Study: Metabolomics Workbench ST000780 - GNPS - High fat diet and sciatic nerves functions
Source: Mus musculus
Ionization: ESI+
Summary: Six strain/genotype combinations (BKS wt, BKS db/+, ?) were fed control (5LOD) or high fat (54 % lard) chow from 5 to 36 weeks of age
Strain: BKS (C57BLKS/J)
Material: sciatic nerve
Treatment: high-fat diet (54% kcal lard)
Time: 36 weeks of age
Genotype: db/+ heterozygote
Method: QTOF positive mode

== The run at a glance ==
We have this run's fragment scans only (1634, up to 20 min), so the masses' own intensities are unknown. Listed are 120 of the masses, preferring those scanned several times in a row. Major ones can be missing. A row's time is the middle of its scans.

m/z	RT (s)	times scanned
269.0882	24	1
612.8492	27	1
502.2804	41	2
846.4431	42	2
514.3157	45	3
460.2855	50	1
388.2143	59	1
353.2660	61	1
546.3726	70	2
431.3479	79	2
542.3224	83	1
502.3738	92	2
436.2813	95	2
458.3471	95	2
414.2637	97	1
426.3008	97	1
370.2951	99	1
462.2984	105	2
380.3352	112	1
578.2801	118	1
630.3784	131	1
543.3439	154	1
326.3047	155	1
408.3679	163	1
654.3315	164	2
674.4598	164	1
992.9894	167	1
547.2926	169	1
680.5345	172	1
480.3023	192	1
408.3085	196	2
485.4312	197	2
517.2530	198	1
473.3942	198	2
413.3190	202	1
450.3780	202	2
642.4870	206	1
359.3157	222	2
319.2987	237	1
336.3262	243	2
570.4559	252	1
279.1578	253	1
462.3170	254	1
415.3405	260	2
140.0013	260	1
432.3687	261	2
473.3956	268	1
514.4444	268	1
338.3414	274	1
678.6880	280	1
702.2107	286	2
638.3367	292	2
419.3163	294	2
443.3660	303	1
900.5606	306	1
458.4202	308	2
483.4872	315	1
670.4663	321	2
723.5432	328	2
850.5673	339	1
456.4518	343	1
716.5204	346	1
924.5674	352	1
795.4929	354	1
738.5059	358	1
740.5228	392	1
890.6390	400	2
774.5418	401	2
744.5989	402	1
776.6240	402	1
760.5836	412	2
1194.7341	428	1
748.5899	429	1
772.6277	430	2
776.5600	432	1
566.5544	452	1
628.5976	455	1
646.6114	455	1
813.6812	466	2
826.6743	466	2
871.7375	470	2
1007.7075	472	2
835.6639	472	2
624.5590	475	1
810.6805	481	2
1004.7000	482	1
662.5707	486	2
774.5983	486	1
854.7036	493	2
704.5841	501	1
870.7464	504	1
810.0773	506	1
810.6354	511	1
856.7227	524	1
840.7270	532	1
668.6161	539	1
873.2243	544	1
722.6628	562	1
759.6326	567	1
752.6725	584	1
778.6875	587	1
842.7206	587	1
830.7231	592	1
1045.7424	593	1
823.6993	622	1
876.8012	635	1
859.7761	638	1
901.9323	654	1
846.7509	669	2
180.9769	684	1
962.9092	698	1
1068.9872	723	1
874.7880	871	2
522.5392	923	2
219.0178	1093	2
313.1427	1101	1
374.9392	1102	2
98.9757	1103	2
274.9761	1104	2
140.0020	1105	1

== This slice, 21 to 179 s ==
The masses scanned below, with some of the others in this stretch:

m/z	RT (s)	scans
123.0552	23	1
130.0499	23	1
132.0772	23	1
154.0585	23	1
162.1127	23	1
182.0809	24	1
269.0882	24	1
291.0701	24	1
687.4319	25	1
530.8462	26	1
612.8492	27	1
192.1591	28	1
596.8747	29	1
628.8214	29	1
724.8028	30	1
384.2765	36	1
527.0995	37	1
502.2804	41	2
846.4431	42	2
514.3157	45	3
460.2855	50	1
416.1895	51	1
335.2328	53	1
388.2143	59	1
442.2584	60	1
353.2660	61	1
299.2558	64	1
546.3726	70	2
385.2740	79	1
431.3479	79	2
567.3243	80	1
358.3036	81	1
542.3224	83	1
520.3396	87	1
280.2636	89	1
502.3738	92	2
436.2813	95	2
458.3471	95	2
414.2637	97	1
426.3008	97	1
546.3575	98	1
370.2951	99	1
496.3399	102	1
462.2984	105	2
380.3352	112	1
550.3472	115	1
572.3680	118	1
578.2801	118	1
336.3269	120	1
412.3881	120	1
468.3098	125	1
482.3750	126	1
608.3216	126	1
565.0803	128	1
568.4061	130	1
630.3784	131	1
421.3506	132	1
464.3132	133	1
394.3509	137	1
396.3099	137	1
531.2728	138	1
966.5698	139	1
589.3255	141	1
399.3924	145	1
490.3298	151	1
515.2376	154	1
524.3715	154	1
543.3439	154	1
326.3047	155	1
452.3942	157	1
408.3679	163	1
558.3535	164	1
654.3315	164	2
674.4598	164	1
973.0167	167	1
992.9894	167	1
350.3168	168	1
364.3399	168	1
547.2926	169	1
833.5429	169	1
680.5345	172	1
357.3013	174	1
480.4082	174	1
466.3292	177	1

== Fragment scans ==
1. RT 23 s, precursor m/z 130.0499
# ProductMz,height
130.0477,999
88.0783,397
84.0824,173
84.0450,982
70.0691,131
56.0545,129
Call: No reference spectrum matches. Formula: undetermined. Neutral losses: CH2O2 to 84.0450. Fragments with one fitting formula: 84.0450 C4H6NO+.

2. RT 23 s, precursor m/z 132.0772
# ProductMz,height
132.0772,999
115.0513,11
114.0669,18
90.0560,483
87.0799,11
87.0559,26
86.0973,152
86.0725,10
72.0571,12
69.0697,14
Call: [M+H]+ of C4H9N3O2, probably Creatine, CN(CC(=O)O)C(=N)N. Estimated probability 0.85. Likely class: Carboxylic acids and derivatives. This scan alone may not settle the call.
Assigned peaks:
132.0772 precursor
90.0560 C3H8NO2+
87.0559 C3H7N2O+
Structure candidates for C4H9N3O2 [M+H]+, most likely first:
0.85 Creatine, CN(CC(=O)O)C(=N)N
0.15 none of these

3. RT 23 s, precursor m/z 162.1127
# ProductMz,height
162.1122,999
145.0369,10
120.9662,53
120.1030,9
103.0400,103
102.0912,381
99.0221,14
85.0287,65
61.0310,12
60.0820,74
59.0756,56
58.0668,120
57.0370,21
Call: Ion formula C7H16NO3+; adduct and structure open. Estimated probability 1.00.
Assigned peaks:
162.1122 precursor
103.0400 C4H7O3+
102.0912 C5H12NO+
85.0287 C4H5O2+

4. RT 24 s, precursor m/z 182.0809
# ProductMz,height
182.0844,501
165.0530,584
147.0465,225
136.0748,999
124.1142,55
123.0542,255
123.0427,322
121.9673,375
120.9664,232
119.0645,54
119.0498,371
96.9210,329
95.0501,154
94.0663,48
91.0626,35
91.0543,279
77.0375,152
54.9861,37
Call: Ion formula C9H12NO3+; adduct and structure open.

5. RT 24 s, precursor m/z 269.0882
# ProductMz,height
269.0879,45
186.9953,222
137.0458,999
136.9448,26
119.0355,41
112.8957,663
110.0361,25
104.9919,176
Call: C10H12N4O5, seen as [M+H]+; assigned to Inosine, O=c1nc[nH]c2c1ncn2C1OC(CO)C(O)C1O.

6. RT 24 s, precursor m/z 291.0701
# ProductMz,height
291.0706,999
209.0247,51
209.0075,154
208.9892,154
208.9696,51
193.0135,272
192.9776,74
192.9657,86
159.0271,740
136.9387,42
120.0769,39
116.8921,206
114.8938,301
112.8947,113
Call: Elutes with scan 5, and together they fit one molecule, C10H12N4O5, as [M+H]+ there and [M+Na]+ here. [M+Na]+ of C10H12N4O5, probably Inosine, O=c1nc[nH]c2c1ncn2C1OC(CO)C(O)C1O. Estimated probability 0.85. Likely class: Purine nucleosides. Another ion of the same compound would help confirm this.

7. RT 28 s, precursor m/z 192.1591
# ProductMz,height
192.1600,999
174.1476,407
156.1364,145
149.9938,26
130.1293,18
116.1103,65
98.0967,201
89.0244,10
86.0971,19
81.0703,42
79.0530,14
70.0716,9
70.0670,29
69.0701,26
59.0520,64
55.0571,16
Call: Best ion formula, uncertain: C9H22NO3+. The call may need more than this one scan.

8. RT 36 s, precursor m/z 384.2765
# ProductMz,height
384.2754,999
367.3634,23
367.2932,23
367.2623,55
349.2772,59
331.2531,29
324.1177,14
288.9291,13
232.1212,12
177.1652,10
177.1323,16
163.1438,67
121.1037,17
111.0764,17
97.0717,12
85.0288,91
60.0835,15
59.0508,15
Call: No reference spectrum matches. Formula: undetermined. Fragments with one fitting formula: 163.1438 C7H19N2O2+, 85.0288 C4H5O2+.

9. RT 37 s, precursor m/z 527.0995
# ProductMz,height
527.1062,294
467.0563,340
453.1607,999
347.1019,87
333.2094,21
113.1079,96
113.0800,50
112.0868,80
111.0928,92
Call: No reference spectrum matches. Formula: undetermined. Fragments with one fitting formula: 113.1079 C6H13N2+, 112.0868 C5H10N3+.

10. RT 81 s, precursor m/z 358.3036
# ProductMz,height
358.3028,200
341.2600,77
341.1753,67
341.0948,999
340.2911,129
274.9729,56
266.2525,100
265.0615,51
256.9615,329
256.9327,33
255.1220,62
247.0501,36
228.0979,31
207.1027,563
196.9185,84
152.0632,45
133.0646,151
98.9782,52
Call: Best ion formula, uncertain: C21H41O4+. What was isolated is the M+1 isotope of that ion.

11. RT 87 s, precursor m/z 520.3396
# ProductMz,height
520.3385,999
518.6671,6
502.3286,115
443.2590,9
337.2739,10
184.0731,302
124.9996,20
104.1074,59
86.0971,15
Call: Lipid: LPC 18:2 (C26H50NO7P, [M+H]+). Double-bond position and branching are not determined.
Assigned peaks:
520.3385 precursor
502.3286 C26H49NO6P+
184.0731 C5H15NO4P+
124.9996 C2H6O4P+
104.1074 C5H14NO+
86.0971 C5H12N+

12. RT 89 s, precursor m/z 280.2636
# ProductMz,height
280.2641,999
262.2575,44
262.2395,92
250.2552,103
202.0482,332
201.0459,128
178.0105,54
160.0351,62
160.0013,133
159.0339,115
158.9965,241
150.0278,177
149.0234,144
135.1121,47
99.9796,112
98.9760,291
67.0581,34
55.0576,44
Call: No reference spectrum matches. Formula: undetermined.

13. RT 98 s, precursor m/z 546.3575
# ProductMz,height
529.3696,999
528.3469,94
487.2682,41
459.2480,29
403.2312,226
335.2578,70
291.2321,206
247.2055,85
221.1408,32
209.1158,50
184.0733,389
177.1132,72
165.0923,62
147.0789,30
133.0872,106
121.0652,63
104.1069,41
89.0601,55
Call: Level 3: LPC 20:3 | C28H52NO7P | [M+H]+. The chain is known only by its carbons and double bonds.
Assigned peaks:
528.3469 C28H51NO6P+
335.2578 C21H35O3+
291.2321 C19H31O2+
247.2055 C17H27O+
184.0733 C5H15NO4P+
121.0652 C8H9O+
104.1069 C5H14NO+

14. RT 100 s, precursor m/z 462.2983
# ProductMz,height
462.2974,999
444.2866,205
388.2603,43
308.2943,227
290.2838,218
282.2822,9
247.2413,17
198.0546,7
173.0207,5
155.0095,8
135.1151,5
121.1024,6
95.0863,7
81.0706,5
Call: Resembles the [M+H]+ spectrum of LPE O-18:2 (m/z 464.3136); the precursor differs by -H2. So [M+H]+ of C23H44NO6P. Suggests two fewer hydrogens (one more ring or double bond). Treat the relationship as a lead only.
Assigned peaks:
462.2974 precursor
444.2866 C23H43NO5P+
388.2603 C20H39NO4P+
308.2943 C20H38NO+
290.2838 C20H36N+
173.0207 C3H10O6P+
121.1024 C9H13+
95.0863 C7H11+
81.0706 C6H9+

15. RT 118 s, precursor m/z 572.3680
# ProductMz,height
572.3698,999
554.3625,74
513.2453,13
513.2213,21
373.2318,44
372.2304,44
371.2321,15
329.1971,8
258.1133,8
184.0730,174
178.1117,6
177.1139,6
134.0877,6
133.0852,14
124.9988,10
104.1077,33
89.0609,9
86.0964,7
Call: LPC 22:4, C30H54NO7P, [M+H]+; lysophosphatidylcholine by its class-specific fragments.
Assigned peaks:
572.3698 precursor
554.3625 C30H53NO6P+
372.2304 C19H35NO4P+
258.1133 C15H16NO3+
184.0730 C5H15NO4P+
104.1077 C5H14NO+
86.0964 C5H12N+

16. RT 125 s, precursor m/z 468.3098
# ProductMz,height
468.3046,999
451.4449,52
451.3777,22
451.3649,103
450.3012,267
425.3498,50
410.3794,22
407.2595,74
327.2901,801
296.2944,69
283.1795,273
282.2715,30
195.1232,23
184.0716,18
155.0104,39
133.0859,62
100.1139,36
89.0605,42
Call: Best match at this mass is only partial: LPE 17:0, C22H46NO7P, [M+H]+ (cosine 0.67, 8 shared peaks). Formula candidates: C29H42NO4+, score 0.95. The first would be C29H41NO4 as [M+H]+. Under C29H42NO4+: assigned ions: 450.3012 C29H40NO3+, 407.2595 C27H35O3+. Neutral losses: H2O to 450.3012.

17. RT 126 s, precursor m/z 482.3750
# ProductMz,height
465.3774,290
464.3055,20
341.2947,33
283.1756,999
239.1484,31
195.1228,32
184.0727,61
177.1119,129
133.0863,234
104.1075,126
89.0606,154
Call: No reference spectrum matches. Formula: undetermined. Fragments with one fitting formula: 133.0863 C6H13O3+, 104.1075 C5H14NO+, 89.0606 C4H9O2+.

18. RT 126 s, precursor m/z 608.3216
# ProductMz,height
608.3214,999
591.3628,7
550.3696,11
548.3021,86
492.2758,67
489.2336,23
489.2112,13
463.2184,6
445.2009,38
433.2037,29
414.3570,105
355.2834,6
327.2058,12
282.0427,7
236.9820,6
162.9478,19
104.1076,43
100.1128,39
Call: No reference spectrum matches. Formula candidates: C30H51NNaO8S+, score 0.14. Neutral losses: C2H4O2 to 548.3021. Fragments with one fitting formula: 104.1076 C5H14NO+, 100.1128 C6H14N+.

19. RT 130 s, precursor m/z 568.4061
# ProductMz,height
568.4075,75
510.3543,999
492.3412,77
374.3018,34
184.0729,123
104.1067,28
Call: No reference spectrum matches. Formula: undetermined.

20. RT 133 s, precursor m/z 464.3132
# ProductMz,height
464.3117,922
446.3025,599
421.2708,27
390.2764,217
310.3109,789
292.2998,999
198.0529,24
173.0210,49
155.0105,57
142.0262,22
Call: Ion formula C23H47NO6P+; adduct and structure open. Estimated probability 1.00. Likely class: Glycerophospholipids.
Assigned peaks:
464.3117 precursor
446.3025 C23H45NO5P+
390.2764 C20H41NO4P+
310.3109 C20H40NO+
292.2998 C20H38N+
173.0210 C3H10O6P+
155.0105 C3H8O5P+

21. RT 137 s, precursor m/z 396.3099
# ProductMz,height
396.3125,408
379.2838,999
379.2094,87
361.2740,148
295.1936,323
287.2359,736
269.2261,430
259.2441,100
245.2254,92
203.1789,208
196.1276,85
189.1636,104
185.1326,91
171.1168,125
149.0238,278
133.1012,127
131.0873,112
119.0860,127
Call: Ion formula C23H42NO4+; adduct and structure open. Estimated probability 1.00. Likely class: Glycerolipids.
Assigned peaks:
396.3125 precursor
379.2838 C23H39O4+
361.2740 C23H37O3+
287.2359 C20H31O+
269.2261 C20H29+
245.2254 C18H29+
203.1789 C15H23+
189.1636 C14H21+
185.1326 C14H17+
171.1168 C13H15+
149.0238 C8H5O3+
133.1012 C10H13+
119.0860 C9H11+

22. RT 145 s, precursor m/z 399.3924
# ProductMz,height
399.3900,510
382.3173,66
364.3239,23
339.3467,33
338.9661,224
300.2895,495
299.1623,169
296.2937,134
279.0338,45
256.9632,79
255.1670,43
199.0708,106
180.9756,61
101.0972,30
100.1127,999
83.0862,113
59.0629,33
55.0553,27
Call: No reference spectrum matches. Formula candidates: C24H51N2O2+, score 0.21. Fragments with one fitting formula: 100.1127 C6H14N+, 83.0862 C6H11+.

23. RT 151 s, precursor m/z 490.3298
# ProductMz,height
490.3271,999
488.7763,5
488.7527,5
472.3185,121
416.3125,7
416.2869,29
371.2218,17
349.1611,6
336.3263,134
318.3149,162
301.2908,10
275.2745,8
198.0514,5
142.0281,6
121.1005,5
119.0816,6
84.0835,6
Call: Ion C25H49NO6P+; neutral C25H48NO6P, RDBE 3; structure open.
Assigned peaks:
490.3271 precursor
472.3185 C25H47NO5P+
371.2218 C19H34NO4P+•
336.3263 C22H42NO+
318.3149 C22H40N+
301.2908 C22H37+
275.2745 C20H35+

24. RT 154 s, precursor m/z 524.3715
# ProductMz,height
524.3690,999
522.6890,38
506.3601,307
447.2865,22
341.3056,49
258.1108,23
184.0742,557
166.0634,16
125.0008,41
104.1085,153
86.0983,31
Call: [M+H]+ of LPC 18:0, C26H54NO7P (rule-based lipid annotation).
Assigned peaks:
524.3690 precursor
506.3601 C26H53NO6P+
341.3056 C21H41O3+
258.1108 C8H21NO6P+
184.0742 C5H15NO4P+
125.0008 C2H6O4P+

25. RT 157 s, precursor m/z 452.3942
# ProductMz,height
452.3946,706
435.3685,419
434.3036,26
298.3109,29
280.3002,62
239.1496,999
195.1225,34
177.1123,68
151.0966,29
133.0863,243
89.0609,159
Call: Ion C24H54NO6+, likely [M+NH4]+ of C24H50O6; structure open. Estimated probability 0.98. Likely class: Organooxygen compounds.
Assigned peaks:
452.3946 precursor
435.3685 C24H51O6+
239.1496 C10H23O6+
Structure candidates for C24H50O6 [M+NH4]+, most likely first:
0.43 CCCCCCCCCCCCCCOCCOCCOCCOCCOCCO
0.05 CCCCCCCCCCCCC(C)OCCOCCOCCOCCOCCO (in silico)
0.52 none of these

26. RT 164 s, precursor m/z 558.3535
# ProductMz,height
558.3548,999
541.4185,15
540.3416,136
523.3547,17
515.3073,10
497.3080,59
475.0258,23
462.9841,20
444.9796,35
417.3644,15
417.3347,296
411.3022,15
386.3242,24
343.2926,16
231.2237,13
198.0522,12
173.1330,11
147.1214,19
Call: Fragments are those of a lysophosphatidylethanolamine. Mass fits LPE 24:4, C29H52NO7P, as [M+H]+. The chain is known only by its carbons and double bonds.
Assigned peaks:
558.3548 precursor
417.3347 C27H45O3+
411.3022 C24H44O3P+
198.0522 C5H13NO5P+

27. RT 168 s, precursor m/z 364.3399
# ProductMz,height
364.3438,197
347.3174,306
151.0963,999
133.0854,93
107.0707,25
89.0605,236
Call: [M+NH4]+ of C20H42O4; a weak lead is 2-[2-(2-tetradecoxyethoxy)ethoxy]ethanol, CCCCCCCCCCCCCCOCCOCCOCCO or something close to it. Estimated probability 0.59. Likely class: Organooxygen compounds.
Assigned peaks:
364.3438 precursor
347.3174 C20H43O4+
151.0963 C6H15O4+

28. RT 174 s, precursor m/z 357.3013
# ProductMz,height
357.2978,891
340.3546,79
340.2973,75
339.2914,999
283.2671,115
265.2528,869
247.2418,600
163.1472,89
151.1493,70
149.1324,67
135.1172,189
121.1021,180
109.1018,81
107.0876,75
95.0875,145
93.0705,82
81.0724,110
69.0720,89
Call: C21H40O4, seen as [M+H]+: MG 18:1. The chain is known only by its carbons and double bonds. Class: monoacylglycerol.
Assigned peaks:
357.2978 precursor
339.2914 C21H39O3+
265.2528 C18H33O+
247.2418 C18H31+
151.1493 C11H19+
149.1324 C11H17+
135.1172 C10H15+
121.1021 C9H13+
109.1018 C8H13+
93.0705 C7H9+

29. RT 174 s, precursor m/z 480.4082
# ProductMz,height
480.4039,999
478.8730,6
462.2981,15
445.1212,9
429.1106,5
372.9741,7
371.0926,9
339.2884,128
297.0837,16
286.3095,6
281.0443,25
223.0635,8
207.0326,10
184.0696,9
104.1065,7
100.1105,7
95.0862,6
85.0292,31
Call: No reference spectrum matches. Formula: undetermined. Fragments with one fitting formula: 104.1065 C5H14NO+, 85.0292 C4H5O2+.

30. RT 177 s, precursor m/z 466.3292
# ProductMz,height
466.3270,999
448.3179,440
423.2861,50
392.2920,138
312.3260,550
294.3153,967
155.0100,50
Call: Ion C23H49NO6P+, likely [M+H]+ of C23H48NO6P; structure open. Estimated probability 0.98. Likely class: Glycerophospholipids.
Assigned peaks:
466.3270 precursor
448.3179 C23H47NO5P+
423.2861 C21H44O6P+
392.2920 C20H43NO4P+
312.3260 C20H42NO+
294.3153 C20H40N+
155.0100 C3H8O5P+

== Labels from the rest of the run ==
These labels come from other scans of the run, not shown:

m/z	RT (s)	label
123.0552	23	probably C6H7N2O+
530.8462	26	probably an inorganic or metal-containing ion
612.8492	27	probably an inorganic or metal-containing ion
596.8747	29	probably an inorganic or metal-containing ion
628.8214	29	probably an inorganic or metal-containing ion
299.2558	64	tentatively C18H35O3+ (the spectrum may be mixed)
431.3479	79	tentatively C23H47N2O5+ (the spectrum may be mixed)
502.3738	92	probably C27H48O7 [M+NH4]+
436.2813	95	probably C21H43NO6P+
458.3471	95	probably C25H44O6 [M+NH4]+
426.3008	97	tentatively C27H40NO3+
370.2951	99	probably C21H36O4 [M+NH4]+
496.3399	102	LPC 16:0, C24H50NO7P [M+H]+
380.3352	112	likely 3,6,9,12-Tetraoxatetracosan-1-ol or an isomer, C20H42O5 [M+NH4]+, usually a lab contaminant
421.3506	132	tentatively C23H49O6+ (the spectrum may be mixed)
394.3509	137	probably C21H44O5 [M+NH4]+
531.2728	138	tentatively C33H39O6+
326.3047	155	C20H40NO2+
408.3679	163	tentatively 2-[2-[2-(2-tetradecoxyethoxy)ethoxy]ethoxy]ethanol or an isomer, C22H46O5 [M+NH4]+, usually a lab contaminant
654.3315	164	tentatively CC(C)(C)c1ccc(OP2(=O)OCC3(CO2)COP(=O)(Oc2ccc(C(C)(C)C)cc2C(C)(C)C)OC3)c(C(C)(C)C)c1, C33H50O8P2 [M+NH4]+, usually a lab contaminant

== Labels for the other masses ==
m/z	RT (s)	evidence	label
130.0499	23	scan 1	not assigned
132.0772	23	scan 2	likely Creatine, C4H9N3O2 [M+H]+
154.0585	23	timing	probably [M+Na]+ of the molecule that gives 132.0772 (likely Creatine)
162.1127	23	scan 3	C7H16NO3+
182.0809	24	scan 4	probably C9H12NO3+
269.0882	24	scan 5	likely Inosine, C10H12N4O5 [M+H]+
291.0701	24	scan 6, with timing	probably [M+Na]+ of the molecule that gives 269.0882 (likely Inosine)
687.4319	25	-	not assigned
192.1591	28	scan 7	tentatively C9H22NO3+
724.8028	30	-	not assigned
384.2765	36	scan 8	not assigned
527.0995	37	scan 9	not assigned
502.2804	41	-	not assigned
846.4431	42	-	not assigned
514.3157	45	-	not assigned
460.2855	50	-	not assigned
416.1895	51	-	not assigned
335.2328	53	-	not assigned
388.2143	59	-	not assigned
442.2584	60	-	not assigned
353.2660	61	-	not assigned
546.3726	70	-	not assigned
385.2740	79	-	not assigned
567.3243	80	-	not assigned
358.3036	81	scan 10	perhaps an isotope peak of C21H41O4+
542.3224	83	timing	probably [M+Na]+ of the molecule that gives 520.3396 (LPC 18:2)
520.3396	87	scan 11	LPC 18:2, C26H50NO7P [M+H]+
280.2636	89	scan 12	not assigned
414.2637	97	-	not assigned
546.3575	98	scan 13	LPC 20:3, C28H52NO7P [M+H]+
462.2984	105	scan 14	probably C23H44NO6P [M+H]+
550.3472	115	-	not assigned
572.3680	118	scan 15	LPC 22:4, C30H54NO7P [M+H]+
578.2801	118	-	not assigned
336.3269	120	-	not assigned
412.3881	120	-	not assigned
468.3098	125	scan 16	not assigned
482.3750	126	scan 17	not assigned
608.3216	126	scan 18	not assigned
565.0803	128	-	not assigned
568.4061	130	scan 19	not assigned
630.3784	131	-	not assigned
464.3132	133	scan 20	C23H47NO6P+
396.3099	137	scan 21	C23H42NO4+
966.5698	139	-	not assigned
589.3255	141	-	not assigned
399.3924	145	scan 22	not assigned
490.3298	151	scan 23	C25H49NO6P+
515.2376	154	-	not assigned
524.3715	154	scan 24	LPC 18:0, C26H54NO7P [M+H]+
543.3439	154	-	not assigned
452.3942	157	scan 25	probably C24H50O6 [M+NH4]+
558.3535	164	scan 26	LPE 24:4, C29H52NO7P [M+H]+
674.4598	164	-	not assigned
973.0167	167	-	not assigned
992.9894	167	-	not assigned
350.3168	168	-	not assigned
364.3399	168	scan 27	tentatively 2-[2-(2-tetradecoxyethoxy)ethoxy]ethanol or an isomer, C20H42O4 [M+NH4]+, usually a lab contaminant
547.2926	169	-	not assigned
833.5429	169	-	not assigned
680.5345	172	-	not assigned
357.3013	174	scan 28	putatively MG 18:1, C21H40O4 [M+H]+
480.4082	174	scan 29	not assigned
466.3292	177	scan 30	probably C23H48NO6P [M+H]+

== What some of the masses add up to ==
- At 23 s, 2 masses probably come from one molecule, likely Creatine (C4H9N3O2): 132.0772 [M+H]+ and 154.0585 [M+Na]+.
- At 24 s, 2 masses probably come from one molecule, likely Inosine (C10H12N4O5): 269.0882 [M+H]+ and 291.0701 [M+Na]+.
- At 87 s, 2 masses probably come from one molecule, LPC 18:2 (C26H50NO7P): 520.3396 [M+H]+ and 542.3224 [M+Na]+.